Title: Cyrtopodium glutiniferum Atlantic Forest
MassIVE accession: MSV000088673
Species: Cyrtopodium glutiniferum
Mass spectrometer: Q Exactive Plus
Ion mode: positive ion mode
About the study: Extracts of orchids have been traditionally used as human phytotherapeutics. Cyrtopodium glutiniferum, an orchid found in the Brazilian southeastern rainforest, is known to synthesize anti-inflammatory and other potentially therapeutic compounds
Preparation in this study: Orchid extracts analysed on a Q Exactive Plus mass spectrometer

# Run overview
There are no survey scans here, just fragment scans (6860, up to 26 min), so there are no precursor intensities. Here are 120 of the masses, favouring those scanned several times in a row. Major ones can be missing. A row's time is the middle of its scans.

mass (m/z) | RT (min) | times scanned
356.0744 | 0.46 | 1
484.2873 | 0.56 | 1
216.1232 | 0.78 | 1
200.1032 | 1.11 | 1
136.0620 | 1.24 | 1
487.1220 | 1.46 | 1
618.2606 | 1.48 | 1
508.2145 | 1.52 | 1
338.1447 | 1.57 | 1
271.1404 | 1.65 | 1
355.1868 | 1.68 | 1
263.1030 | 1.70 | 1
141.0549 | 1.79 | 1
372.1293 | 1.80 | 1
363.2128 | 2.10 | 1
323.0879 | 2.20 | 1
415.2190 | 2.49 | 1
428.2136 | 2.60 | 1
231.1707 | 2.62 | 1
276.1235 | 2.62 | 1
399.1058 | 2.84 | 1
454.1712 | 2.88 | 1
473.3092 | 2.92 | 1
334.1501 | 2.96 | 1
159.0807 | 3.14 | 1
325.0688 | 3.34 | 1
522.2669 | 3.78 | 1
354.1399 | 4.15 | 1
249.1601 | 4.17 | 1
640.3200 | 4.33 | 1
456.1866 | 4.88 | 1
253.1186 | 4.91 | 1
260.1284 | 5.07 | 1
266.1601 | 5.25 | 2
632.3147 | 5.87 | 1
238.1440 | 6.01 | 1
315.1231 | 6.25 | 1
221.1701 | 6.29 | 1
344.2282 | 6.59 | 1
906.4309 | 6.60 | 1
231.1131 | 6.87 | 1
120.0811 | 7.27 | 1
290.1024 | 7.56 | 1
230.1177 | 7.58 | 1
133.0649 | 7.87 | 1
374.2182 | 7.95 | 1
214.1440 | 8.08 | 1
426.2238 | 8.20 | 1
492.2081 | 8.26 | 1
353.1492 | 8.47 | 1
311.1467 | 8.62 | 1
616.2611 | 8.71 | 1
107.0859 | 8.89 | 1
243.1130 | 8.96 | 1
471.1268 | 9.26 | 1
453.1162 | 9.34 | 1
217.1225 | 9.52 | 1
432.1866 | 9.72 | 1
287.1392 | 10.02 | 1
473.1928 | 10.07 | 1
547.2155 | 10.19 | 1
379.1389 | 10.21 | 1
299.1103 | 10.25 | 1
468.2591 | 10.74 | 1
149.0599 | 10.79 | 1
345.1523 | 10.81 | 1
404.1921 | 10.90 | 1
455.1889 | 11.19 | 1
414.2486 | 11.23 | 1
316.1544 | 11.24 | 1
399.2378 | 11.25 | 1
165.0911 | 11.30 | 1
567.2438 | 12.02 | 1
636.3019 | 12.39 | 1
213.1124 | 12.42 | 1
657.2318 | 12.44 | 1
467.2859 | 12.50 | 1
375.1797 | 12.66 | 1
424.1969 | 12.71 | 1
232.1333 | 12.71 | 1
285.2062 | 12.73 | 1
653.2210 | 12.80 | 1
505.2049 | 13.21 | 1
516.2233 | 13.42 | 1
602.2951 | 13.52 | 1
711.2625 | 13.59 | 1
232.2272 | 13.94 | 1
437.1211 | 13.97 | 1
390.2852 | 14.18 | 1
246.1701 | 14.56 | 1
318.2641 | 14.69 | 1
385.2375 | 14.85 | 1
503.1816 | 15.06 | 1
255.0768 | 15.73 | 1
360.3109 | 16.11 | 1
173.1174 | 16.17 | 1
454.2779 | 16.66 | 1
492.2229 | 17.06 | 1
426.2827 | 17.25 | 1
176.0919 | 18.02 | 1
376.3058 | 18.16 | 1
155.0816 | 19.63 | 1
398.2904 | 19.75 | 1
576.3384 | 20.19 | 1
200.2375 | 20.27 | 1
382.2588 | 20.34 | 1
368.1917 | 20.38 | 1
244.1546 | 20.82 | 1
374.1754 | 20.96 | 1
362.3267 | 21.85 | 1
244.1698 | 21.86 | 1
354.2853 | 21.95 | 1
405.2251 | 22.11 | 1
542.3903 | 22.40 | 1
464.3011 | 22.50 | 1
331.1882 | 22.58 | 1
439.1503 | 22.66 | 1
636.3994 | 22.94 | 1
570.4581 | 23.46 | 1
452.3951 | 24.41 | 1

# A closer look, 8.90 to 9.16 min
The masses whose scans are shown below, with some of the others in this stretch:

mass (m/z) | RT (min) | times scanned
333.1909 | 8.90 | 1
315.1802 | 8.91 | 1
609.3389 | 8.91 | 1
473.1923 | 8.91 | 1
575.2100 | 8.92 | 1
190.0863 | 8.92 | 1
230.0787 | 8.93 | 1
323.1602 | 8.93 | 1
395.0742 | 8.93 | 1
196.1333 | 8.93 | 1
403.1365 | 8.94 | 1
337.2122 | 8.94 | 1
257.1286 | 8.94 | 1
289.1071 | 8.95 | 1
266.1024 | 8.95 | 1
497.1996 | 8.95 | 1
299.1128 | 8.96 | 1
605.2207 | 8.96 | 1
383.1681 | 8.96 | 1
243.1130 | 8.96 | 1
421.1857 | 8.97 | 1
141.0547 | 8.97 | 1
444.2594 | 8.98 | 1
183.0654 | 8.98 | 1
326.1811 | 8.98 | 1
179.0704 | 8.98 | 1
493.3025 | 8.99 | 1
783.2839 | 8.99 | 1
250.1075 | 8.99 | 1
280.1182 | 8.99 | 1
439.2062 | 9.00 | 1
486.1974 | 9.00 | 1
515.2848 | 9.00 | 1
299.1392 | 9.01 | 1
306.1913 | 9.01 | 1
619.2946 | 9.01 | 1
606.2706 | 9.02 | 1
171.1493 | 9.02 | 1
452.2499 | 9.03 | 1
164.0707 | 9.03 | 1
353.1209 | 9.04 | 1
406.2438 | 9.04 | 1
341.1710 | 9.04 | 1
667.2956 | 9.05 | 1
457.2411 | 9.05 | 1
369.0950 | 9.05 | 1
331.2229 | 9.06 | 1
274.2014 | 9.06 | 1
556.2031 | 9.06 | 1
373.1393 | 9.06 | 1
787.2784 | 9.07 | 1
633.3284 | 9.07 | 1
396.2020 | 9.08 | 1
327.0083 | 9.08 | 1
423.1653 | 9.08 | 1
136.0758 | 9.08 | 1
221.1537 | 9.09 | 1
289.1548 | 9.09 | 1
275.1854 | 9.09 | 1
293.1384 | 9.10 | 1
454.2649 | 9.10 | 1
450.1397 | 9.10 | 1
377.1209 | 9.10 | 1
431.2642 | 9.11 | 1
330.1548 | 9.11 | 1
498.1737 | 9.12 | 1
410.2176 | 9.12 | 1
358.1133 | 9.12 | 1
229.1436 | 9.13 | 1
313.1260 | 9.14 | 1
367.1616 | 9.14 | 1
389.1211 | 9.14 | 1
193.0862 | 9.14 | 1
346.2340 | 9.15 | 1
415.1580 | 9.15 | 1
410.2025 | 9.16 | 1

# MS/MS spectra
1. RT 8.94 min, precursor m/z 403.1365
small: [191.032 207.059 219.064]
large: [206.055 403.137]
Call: Tentatively COc1cc(C(O)C(CO)Oc2c(OC)cc(CO)cc2OC)ccc1O or a related isomer (C19H24O8, [M+Na]+). Class: Dibenzylbutane lignans.
Possible structures for C19H24O8 [M+Na]+ (probability): COc1cc(C(O)C(CO)Oc2c(OC)cc(CO)cc2OC)ccc1O 0.48 | none of these 0.52
Peak formulas, by exact mass: m/z 191.032 C8H8NaO4+ | m/z 206.055 C9H11NaO4+• | m/z 403.137 C19H24NaO8+ precursor

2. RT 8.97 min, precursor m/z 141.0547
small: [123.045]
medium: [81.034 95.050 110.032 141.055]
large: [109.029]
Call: The ion is C7H9O3+. Class: Phenols.
Peak formulas, by exact mass: m/z 81.034 C5H5O+ (loss of C2H4O2) | m/z 95.050 C6H7O+ (loss of CH2O2) | m/z 109.029 C6H5O2+ (loss of CH4O) | m/z 141.055 C7H9O3+ precursor

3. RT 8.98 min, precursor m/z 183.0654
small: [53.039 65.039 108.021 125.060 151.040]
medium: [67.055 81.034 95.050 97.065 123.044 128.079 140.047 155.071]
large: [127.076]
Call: The ion is C9H11O4+.
Peak formulas, by exact mass: m/z 67.055 C5H7+ | m/z 81.034 C5H5O+ | m/z 95.050 C6H7O+ (loss of C3H4O3) | m/z 97.065 C6H9O+ (loss of C3H2O3) | m/z 123.044 C7H7O2+ (loss of C2H4O2) | m/z 125.060 C7H9O2+ (loss of C2H2O2) | m/z 127.076 C7H11O2+ (loss of C2O2) | m/z 155.071 C8H11O3+ (loss of CO)

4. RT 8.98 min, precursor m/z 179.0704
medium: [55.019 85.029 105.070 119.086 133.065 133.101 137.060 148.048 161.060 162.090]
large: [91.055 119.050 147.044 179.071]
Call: The ion is C10H11O3+.
Peak formulas, by exact mass: m/z 55.019 C3H3O+ | m/z 85.029 C4H5O2+ (loss of C6H6O) | m/z 91.055 C7H7+ (loss of C3H4O3) | m/z 105.070 C8H9+ (loss of C2H2O3) | m/z 119.050 C8H7O+ (loss of C2H4O2) | m/z 133.065 C9H9O+ (loss of CH2O2) | m/z 137.060 C8H9O2+ (loss of C2H2O) | m/z 147.044 C9H7O2+ (loss of CH4O) | m/z 161.060 C10H9O2+ (loss of H2O) | m/z 179.071 C10H11O3+ precursor

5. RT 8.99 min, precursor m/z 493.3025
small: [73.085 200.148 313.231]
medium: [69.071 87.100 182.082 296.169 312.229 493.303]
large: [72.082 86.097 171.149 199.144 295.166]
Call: Likely formula C25H40N4O6 ([M+H]+, ion C25H41N4O6+). Class: Polypeptides.
Possible structures for C25H40N4O6 [M+H]+ (probability): CCC(C)C(NC(=O)C(NC(=O)C(N)C(C)C)C(C)C)C(=O)NC(Cc1ccc(O)cc1)C(=O)O (in silico) 0.13 | CC(C)CC(NC(=O)C(NC(=O)C(N)C(C)C)C(C)C)C(=O)NC(Cc1ccc(O)cc1)C(=O)O (in silico) 0.04 | none of these 0.83
Peak formulas, by exact mass: m/z 69.071 C5H9+ | m/z 72.082 C4H10N+ | m/z 86.097 C5H12N+ | m/z 171.149 C9H19N2O+ | m/z 182.082 C9H12NO3+ | m/z 199.144 C10H19N2O2+ | m/z 295.166 C15H23N2O4+ | m/z 312.229 C16H30N3O3+ | m/z 493.303 C25H41N4O6+ precursor

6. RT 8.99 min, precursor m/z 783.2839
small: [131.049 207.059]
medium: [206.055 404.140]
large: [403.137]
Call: Comes out with scan 1, and together they fit one molecule, C19H24O8, as [M+Na]+ there and [2M+Na]+ here. That would make the ion C38H48NaO16+.
Peak formulas, by exact mass: m/z 206.055 C9H11NaO4+• | m/z 403.137 C19H24NaO8+

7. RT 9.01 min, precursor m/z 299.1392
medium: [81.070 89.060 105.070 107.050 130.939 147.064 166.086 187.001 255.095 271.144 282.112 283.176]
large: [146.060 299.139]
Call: Tentative composition C17H19N2O3+.
Peak formulas, by exact mass: m/z 81.070 C6H9+ | m/z 105.070 C8H9+ | m/z 107.050 C7H7O+ | m/z 146.060 C9H8NO+ | m/z 166.086 C9H12NO2+ | m/z 299.139 C17H19N2O3+ precursor

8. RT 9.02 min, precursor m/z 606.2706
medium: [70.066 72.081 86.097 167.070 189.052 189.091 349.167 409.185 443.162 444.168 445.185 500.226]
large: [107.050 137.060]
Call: Low-mass fragments fit 107.050 C7H7O+, 86.097 C5H12N+, 72.081 C4H10N+, 70.066 C4H8N+. No formula scored well. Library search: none.

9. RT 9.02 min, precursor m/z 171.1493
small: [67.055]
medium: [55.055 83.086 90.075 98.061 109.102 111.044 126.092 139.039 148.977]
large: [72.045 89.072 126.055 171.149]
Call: Likely formula C9H18N2O ([M+H]+, ion C9H19N2O+).
Possible structures for C9H18N2O [M+H]+ (probability): 3-Cyclohexyl-1,1-dimethylurea, CN(C)C(=O)NC1CCCCC1 0.20 | none of these 0.80
Peak formulas, by exact mass: m/z 55.055 C4H7+ | m/z 67.055 C5H7+ | m/z 72.045 C3H6NO+ (loss of C6H13N) | m/z 83.086 C6H11+ (loss of C3H8N2O) | m/z 89.072 C3H9N2O+ (loss of C6H10) | m/z 98.061 C5H8NO+ (loss of C4H11N) | m/z 109.102 C8H13+ (loss of CH6N2O) | m/z 126.092 C7H12NO+ (loss of C2H7N) | m/z 171.149 C9H19N2O+ precursor

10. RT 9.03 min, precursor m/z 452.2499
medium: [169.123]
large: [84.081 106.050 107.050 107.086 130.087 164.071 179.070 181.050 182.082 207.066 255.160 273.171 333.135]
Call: Low-mass fragments fit 169.123 C10H17O2+, 130.087 C6H12NO2+, 107.086 C8H11+, 107.050 C7H7O+, 106.050 C3H8NO3+, 84.081 C5H10N+. No formula scored well. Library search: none.

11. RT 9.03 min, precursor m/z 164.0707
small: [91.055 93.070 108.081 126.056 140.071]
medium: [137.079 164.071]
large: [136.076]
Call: The ion is C9H10NO2+. A better scan would help confirm this.
Peak formulas, by exact mass: m/z 136.076 C8H10NO+ (loss of CO) | m/z 164.071 C9H10NO2+ precursor

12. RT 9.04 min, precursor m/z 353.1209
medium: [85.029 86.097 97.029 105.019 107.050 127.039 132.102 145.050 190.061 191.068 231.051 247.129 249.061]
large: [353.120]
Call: Mass differences fit C6H10O5 to 191.068. Low-mass fragments fit 132.102 C6H14NO2+, 127.039 C6H7O3+, 107.050 C7H7O+, 105.019 C3H5O4+, 97.029 C5H5O2+, 86.097 C5H12N+, 85.029 C4H5O2+. No formula scored well. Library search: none.

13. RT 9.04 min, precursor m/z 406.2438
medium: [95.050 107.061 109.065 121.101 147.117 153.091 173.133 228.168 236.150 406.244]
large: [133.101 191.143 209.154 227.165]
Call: Likely formula C19H32O8 ([M+NH4]+, ion C19H36NO8+).
Peak formulas, by exact mass: m/z 95.050 C6H7O+ | m/z 109.065 C7H9O+ | m/z 121.101 C9H13+ | m/z 133.101 C10H13+ | m/z 147.117 C11H15+ | m/z 153.091 C9H13O2+ | m/z 173.133 C13H17+ | m/z 191.143 C13H19O+ | m/z 209.154 C13H21O2+ | m/z 227.165 C13H23O3+ | m/z 236.150 C10H22NO5+ | m/z 406.244 C19H36NO8+ precursor

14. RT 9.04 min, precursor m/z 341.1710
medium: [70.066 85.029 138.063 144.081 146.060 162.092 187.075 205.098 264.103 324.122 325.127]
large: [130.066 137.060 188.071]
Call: Likely formula C16H21NO6 ([M+NH4]+, ion C16H25N2O6+).
Possible structures for C16H21NO6 [M+NH4]+ (probability): OCC1OC(OCCc2c[nH]c3ccccc23)C(O)C(O)C1O 0.10 | OCCc1cn(C2OC(CO)C(O)C(O)C2O)c2ccccc12 (in silico) 0.03 | none of these 0.87
Peak formulas, by exact mass: m/z 70.066 C4H8N+ | m/z 85.029 C4H5O2+ | m/z 130.066 C9H8N+ | m/z 137.060 C8H9O2+ | m/z 144.081 C10H10N+ | m/z 146.060 C9H8NO+ | m/z 162.092 C10H12NO+ | m/z 187.075 C12H11O2+ | m/z 205.098 C11H13N2O2+

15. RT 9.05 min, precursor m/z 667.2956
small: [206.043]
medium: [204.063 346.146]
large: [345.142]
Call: Tentative composition C32H44N4NaO10+.
Peak formulas, by exact mass: m/z 345.142 C13H21N4O7+

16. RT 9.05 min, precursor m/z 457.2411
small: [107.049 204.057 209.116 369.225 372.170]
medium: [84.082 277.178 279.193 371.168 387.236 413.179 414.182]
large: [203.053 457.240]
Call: Mass differences fit C6H12O6 to 277.178. Low-mass fragments fit 107.049 C7H7O+, 84.082 C5H10N+. No formula scored well. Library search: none.

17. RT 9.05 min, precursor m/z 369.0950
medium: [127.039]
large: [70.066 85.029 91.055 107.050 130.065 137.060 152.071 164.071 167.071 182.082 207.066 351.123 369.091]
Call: Low-mass fragments fit 130.065 C9H8N+, 127.039 C6H7O3+, 107.050 C7H7O+, 91.055 C7H7+, 85.029 C4H5O2+, 70.066 C4H8N+. No formula scored well. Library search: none.

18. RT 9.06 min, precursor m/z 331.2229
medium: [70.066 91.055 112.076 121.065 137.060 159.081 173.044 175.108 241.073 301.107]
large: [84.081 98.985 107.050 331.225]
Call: Tentative composition C16H31N2O5+. This spectrum alone may not be enough to confirm it.
Peak formulas, by exact mass: m/z 70.066 C4H8N+ | m/z 84.081 C5H10N+ | m/z 91.055 C7H7+ | m/z 107.050 C7H7O+ | m/z 112.076 C6H10NO+ | m/z 121.065 C8H9O+ | m/z 137.060 C8H9O2+ | m/z 159.081 C11H11O+ | m/z 173.044 C7H9O5+ | m/z 175.108 C7H15N2O3+ | m/z 331.225 C16H31N2O5+ precursor

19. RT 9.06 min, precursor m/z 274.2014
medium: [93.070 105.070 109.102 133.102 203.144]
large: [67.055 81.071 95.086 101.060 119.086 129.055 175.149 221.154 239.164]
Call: Likely formula C14H24O4 ([M+NH4]+, ion C14H28NO4+).
Peak formulas, by exact mass: m/z 67.055 C5H7+ | m/z 81.071 C6H9+ | m/z 93.070 C7H9+ | m/z 95.086 C7H11+ | m/z 101.060 C5H9O2+ | m/z 105.070 C8H9+ | m/z 109.102 C8H13+ | m/z 119.086 C9H11+ | m/z 129.055 C6H9O3+ | m/z 133.102 C10H13+ | m/z 175.149 C13H19+ | m/z 203.144 C14H19O+ | m/z 221.154 C14H21O2+ (loss of 2 H2O + NH3) | m/z 239.164 C14H23O3+ (loss of H2O + NH3)

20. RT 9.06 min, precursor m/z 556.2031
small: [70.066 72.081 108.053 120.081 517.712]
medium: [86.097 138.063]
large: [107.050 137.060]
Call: Likely formula C25H30O13 ([M+NH4]+, ion C25H34NO13+).
Peak formulas, by exact mass: m/z 107.050 C7H7O+ | m/z 137.060 C8H9O2+

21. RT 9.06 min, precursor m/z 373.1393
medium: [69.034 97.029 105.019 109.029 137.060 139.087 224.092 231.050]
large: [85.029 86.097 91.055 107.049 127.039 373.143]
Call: Low-mass fragments fit 139.087 C7H11N2O+, 127.039 C6H7O3+, 109.029 C6H5O2+, 107.049 C7H7O+, 105.019 C3H5O4+, 97.029 C5H5O2+, 91.055 C7H7+, 86.097 C5H12N+, 85.029 C4H5O2+, 69.034 C4H5O+. Tentative formulas, best first: C19H21N2O6+ 0.46. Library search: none.

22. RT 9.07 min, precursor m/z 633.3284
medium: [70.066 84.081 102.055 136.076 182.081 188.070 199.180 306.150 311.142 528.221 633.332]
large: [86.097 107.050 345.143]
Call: Low-mass fragments fit 136.076 C8H10NO+, 107.050 C7H7O+, 102.055 C4H8NO2+, 86.097 C5H12N+, 84.081 C5H10N+, 70.066 C4H8N+. No formula scored well. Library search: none.

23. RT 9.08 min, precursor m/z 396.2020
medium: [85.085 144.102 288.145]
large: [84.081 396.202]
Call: Tentative composition C20H30NO7+.
Peak formulas, by exact mass: m/z 84.081 C5H10N+ | m/z 144.102 C7H14NO2+ | m/z 288.145 C13H22NO6+ | m/z 396.202 C20H30NO7+ precursor

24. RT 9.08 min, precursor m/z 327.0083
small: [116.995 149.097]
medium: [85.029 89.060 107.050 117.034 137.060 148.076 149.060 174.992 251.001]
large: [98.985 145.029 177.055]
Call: Likely formula C9H18Cl3O4P ([M+H]+, ion C9H19Cl3O4P+).

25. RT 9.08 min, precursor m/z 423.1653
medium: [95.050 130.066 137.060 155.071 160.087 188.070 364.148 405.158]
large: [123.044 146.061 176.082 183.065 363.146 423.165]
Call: Likely formula C21H26O9 ([M+H]+, ion C21H27O9+).
Peak formulas, by exact mass: m/z 95.050 C6H7O+ | m/z 123.044 C7H7O2+ | m/z 137.060 C8H9O2+ | m/z 155.071 C8H11O3+ | m/z 183.065 C9H11O4+ | m/z 363.146 C19H23O7+ (loss of C2H4O2) | m/z 423.165 C21H27O9+ precursor

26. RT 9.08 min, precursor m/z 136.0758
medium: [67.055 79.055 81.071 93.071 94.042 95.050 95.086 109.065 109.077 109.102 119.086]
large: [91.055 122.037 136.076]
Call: The ion is C8H10NO+.
Peak formulas, by exact mass: m/z 67.055 C5H7+ (loss of C3H3NO) | m/z 79.055 C6H7+ (loss of C2H3NO) | m/z 81.071 C6H9+ (loss of C2HNO) | m/z 91.055 C7H7+ (loss of CH3NO) | m/z 93.071 C7H9+ (loss of HNCO) | m/z 94.042 C6H6O+• | m/z 95.050 C6H7O+ (loss of C2H3N) | m/z 109.065 C7H9O+ (loss of HCN) | m/z 136.076 C8H10NO+ precursor

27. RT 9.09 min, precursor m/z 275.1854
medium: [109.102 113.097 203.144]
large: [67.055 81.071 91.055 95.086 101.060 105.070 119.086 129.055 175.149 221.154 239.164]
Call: Likely formula C14H26O5 ([M+H]+, ion C14H27O5+).
Peak formulas, by exact mass: m/z 67.055 C5H7+ | m/z 81.071 C6H9+ | m/z 91.055 C7H7+ | m/z 95.086 C7H11+ | m/z 101.060 C5H9O2+ | m/z 105.070 C8H9+ | m/z 109.102 C8H13+ | m/z 113.097 C7H13O+ | m/z 119.086 C9H11+ | m/z 129.055 C6H9O3+ | m/z 175.149 C13H19+ | m/z 203.144 C14H19O+ | m/z 221.154 C14H21O2+ (loss of 3 H2O) | m/z 239.164 C14H23O3+ (loss of 2 H2O)

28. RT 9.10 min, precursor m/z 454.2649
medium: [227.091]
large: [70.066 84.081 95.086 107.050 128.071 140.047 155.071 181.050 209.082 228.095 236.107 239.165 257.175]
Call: Tentative composition C20H40NO10+.
Peak formulas, by exact mass: m/z 95.086 C7H11+ | m/z 107.050 C7H7O+ | m/z 140.047 C7H8O3+• | m/z 155.071 C8H11O3+ | m/z 181.050 C9H9O4+ | m/z 209.082 C11H13O4+ | m/z 228.095 C18H12+• | m/z 239.165 C14H23O3+ | m/z 257.175 C14H25O4+

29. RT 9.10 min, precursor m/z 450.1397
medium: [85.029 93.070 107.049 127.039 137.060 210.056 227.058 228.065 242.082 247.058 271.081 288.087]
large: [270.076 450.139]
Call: Tentative composition C21H24NO10+.
Peak formulas, by exact mass: m/z 85.029 C4H5O2+ | m/z 93.070 C7H9+ | m/z 107.049 C7H7O+ | m/z 127.039 C6H7O3+ | m/z 137.060 C8H9O2+ | m/z 210.056 C13H8NO2+ | m/z 227.058 C13H9NO3+• | m/z 242.082 C14H12NO3+ | m/z 270.076 C15H12NO4+ | m/z 450.139 C21H24NO10+ precursor

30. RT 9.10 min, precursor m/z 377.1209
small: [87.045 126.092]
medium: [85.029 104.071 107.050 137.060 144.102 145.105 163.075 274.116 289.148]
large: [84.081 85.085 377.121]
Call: Low-mass fragments fit 144.102 C7H14NO2+, 107.050 C7H7O+, 104.071 C4H10NO2+, 85.029 C4H5O2+, 84.081 C5H10N+. No formula scored well. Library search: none.

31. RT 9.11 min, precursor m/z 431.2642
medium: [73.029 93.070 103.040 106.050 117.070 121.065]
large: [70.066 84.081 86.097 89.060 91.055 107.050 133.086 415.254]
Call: Low-mass fragments fit 133.086 C6H13O3+, 121.065 C8H9O+, 117.070 C9H9+, 107.050 C7H7O+, 106.050 C3H8NO3+, 103.040 C4H7O3+, 93.070 C7H9+, 91.055 C7H7+, 89.060 C4H9O2+, 86.097 C5H12N+, 84.081 C5H10N+, 73.029 C3H5O2+, 70.066 C4H8N+. No formula scored well. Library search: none.

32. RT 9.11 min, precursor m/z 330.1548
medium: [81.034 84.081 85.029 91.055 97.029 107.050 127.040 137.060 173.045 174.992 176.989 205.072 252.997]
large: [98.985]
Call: Tentative composition C15H24NO7+. This ion alone may not settle the call. Some main peaks are unassigned, so the spectrum may be mixed.

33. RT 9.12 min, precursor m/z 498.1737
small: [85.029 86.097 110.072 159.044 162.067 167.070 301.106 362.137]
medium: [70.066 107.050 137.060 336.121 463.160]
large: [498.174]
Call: Tentatively COc1cc(C=CC(=O)NCCc2ccc(O)cc2)ccc1OC1OC(CO)C(O)C(O)C1O or a related isomer (C24H29NO9, [M+Na]+). Class: Organooxygen compounds. This ion alone may not settle the call.
Peak formulas, by exact mass: m/z 70.066 C4H8N+ | m/z 85.029 C4H5O2+ | m/z 86.097 C5H12N+ | m/z 107.050 C7H7O+ | m/z 137.060 C8H9O2+ | m/z 159.044 C10H7O2+ | m/z 167.070 C9H11O3+ | m/z 301.106 C15H18NaO5+ | m/z 336.121 C17H20O7+• | m/z 362.137 C20H21NNaO4+ | m/z 498.174 C24H29NNaO9+ precursor

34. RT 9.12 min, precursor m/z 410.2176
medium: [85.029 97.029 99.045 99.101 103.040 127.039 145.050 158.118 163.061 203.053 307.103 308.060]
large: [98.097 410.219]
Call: Tentative formulas, best first: C21H32NO7+ 0.70. Assuming C21H32NO7+: peaks explained: 163.061 C6H11O5+, 158.118 C8H16NO2+, 145.050 C6H9O4+, 127.039 C6H7O3+, 103.040 C4H7O3+, 99.045 C5H7O2+, 97.029 C5H5O2+, 85.029 C4H5O2+. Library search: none.

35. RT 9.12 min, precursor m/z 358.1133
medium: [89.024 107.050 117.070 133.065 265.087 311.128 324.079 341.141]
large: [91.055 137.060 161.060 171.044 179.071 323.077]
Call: The ion is C15H20NO9+.
Peak formulas, by exact mass: m/z 89.024 C3H5O3+ | m/z 91.055 C7H7+ | m/z 107.050 C7H7O+ | m/z 117.070 C9H9+ | m/z 133.065 C9H9O+ | m/z 137.060 C8H9O2+ | m/z 161.060 C10H9O2+ | m/z 171.044 C11H7O2+ | m/z 179.071 C10H11O3+ | m/z 323.077 C15H15O8+ (loss of H2O + NH3)

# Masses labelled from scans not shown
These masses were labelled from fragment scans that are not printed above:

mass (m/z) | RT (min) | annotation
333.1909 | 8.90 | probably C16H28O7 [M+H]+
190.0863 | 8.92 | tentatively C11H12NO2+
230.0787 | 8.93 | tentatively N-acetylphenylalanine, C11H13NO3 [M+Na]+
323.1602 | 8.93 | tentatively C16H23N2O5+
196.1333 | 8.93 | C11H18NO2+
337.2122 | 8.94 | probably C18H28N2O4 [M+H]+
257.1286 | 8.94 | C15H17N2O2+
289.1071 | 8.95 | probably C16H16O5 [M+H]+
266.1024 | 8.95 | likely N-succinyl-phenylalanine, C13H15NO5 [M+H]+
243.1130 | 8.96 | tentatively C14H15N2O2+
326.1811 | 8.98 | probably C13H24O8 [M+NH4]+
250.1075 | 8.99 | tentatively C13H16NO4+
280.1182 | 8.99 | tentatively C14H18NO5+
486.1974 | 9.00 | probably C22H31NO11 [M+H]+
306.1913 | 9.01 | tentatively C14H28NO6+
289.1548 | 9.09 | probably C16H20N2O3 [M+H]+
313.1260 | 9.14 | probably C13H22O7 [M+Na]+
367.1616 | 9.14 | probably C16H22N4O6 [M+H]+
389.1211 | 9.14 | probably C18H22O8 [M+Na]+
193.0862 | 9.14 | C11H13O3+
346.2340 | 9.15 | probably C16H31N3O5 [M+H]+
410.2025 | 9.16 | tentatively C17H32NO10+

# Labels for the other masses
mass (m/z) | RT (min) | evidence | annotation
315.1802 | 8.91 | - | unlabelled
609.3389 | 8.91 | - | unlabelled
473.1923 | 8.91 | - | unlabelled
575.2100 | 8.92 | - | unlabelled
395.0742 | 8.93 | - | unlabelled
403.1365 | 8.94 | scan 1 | tentatively COc1cc(C(O)C(CO)Oc2c(OC)cc(CO)cc2OC)ccc1O or an isomer, C19H24O8 [M+Na]+
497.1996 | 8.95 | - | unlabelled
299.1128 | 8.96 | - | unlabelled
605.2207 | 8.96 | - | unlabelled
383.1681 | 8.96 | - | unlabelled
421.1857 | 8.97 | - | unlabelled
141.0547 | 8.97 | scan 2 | C7H9O3+
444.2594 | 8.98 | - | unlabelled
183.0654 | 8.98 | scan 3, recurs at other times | C9H11O4+ (perhaps background, or a peak's tail)
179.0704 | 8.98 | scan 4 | C10H11O3+
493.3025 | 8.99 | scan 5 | probably C25H40N4O6 [M+H]+
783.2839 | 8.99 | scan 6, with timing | probably [2M+Na]+ of the molecule that gives 403.1365 (tentatively COc1cc(C(O)C(CO)Oc2c(OC)cc(CO)cc2OC)ccc1O or an isomer)
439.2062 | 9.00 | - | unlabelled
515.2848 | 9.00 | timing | probably [M+Na]+ of the molecule that gives 493.3025 (C25H40N4O6)
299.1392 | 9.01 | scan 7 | tentatively C17H19N2O3+
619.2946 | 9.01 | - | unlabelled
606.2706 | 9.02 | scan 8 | unlabelled
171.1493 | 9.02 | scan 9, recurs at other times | probably C9H18N2O [M+H]+ (perhaps background, or a peak's tail)
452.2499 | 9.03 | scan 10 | unlabelled
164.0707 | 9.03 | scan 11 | probably C9H10NO2+
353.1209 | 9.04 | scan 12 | unlabelled
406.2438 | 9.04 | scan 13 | probably C19H32O8 [M+NH4]+
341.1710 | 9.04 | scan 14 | probably C16H21NO6 [M+NH4]+
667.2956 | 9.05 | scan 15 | tentatively C32H44N4NaO10+
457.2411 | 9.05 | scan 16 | unlabelled
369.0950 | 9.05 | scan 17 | unlabelled
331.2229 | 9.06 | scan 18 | tentatively C16H31N2O5+
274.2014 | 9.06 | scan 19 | probably C14H24O4 [M+NH4]+
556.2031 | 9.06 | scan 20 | probably C25H30O13 [M+NH4]+
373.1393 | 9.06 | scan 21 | unlabelled
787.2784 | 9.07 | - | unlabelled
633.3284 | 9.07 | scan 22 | unlabelled
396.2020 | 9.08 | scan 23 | tentatively C20H30NO7+
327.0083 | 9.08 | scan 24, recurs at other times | probably C9H18Cl3O4P [M+H]+ (perhaps background, or a peak's tail)
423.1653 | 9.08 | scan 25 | probably C21H26O9 [M+H]+
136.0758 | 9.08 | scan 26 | C8H10NO+
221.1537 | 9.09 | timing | probably [M+H-2H2O]+ of the molecule that gives 274.2014 (C14H24O4)
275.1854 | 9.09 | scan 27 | probably C14H26O5 [M+H]+
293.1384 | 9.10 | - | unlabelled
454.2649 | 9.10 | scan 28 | tentatively C20H40NO10+
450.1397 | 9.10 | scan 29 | tentatively C21H24NO10+
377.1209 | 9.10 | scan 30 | unlabelled
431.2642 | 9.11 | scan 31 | unlabelled
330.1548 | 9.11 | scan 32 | tentatively C15H24NO7+ (the spectrum may be mixed)
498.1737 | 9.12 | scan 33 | tentatively COc1cc(C=CC(=O)NCCc2ccc(O)cc2)ccc1OC1OC(CO)C(O)C(O)C1O or an isomer, C24H29NO9 [M+Na]+
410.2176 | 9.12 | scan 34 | unlabelled
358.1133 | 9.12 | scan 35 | C15H20NO9+
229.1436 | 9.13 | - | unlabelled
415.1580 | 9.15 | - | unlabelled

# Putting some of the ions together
- At 8.94 min, 2 masses probably come from one molecule, tentatively COc1cc(C(O)C(CO)Oc2c(OC)cc(CO)cc2OC)ccc1O or an isomer (C19H24O8): 403.1365 [M+Na]+ and 783.2839 [2M+Na]+.
- At 8.99 min, 2 masses probably come from one molecule, C25H40N4O6: 493.3025 [M+H]+ and 515.2848 [M+Na]+.
- At 9.06 min, 2 masses probably come from one molecule, C14H24O4: 274.2014 [M+NH4]+ and 221.1537 [M+H-2H2O]+.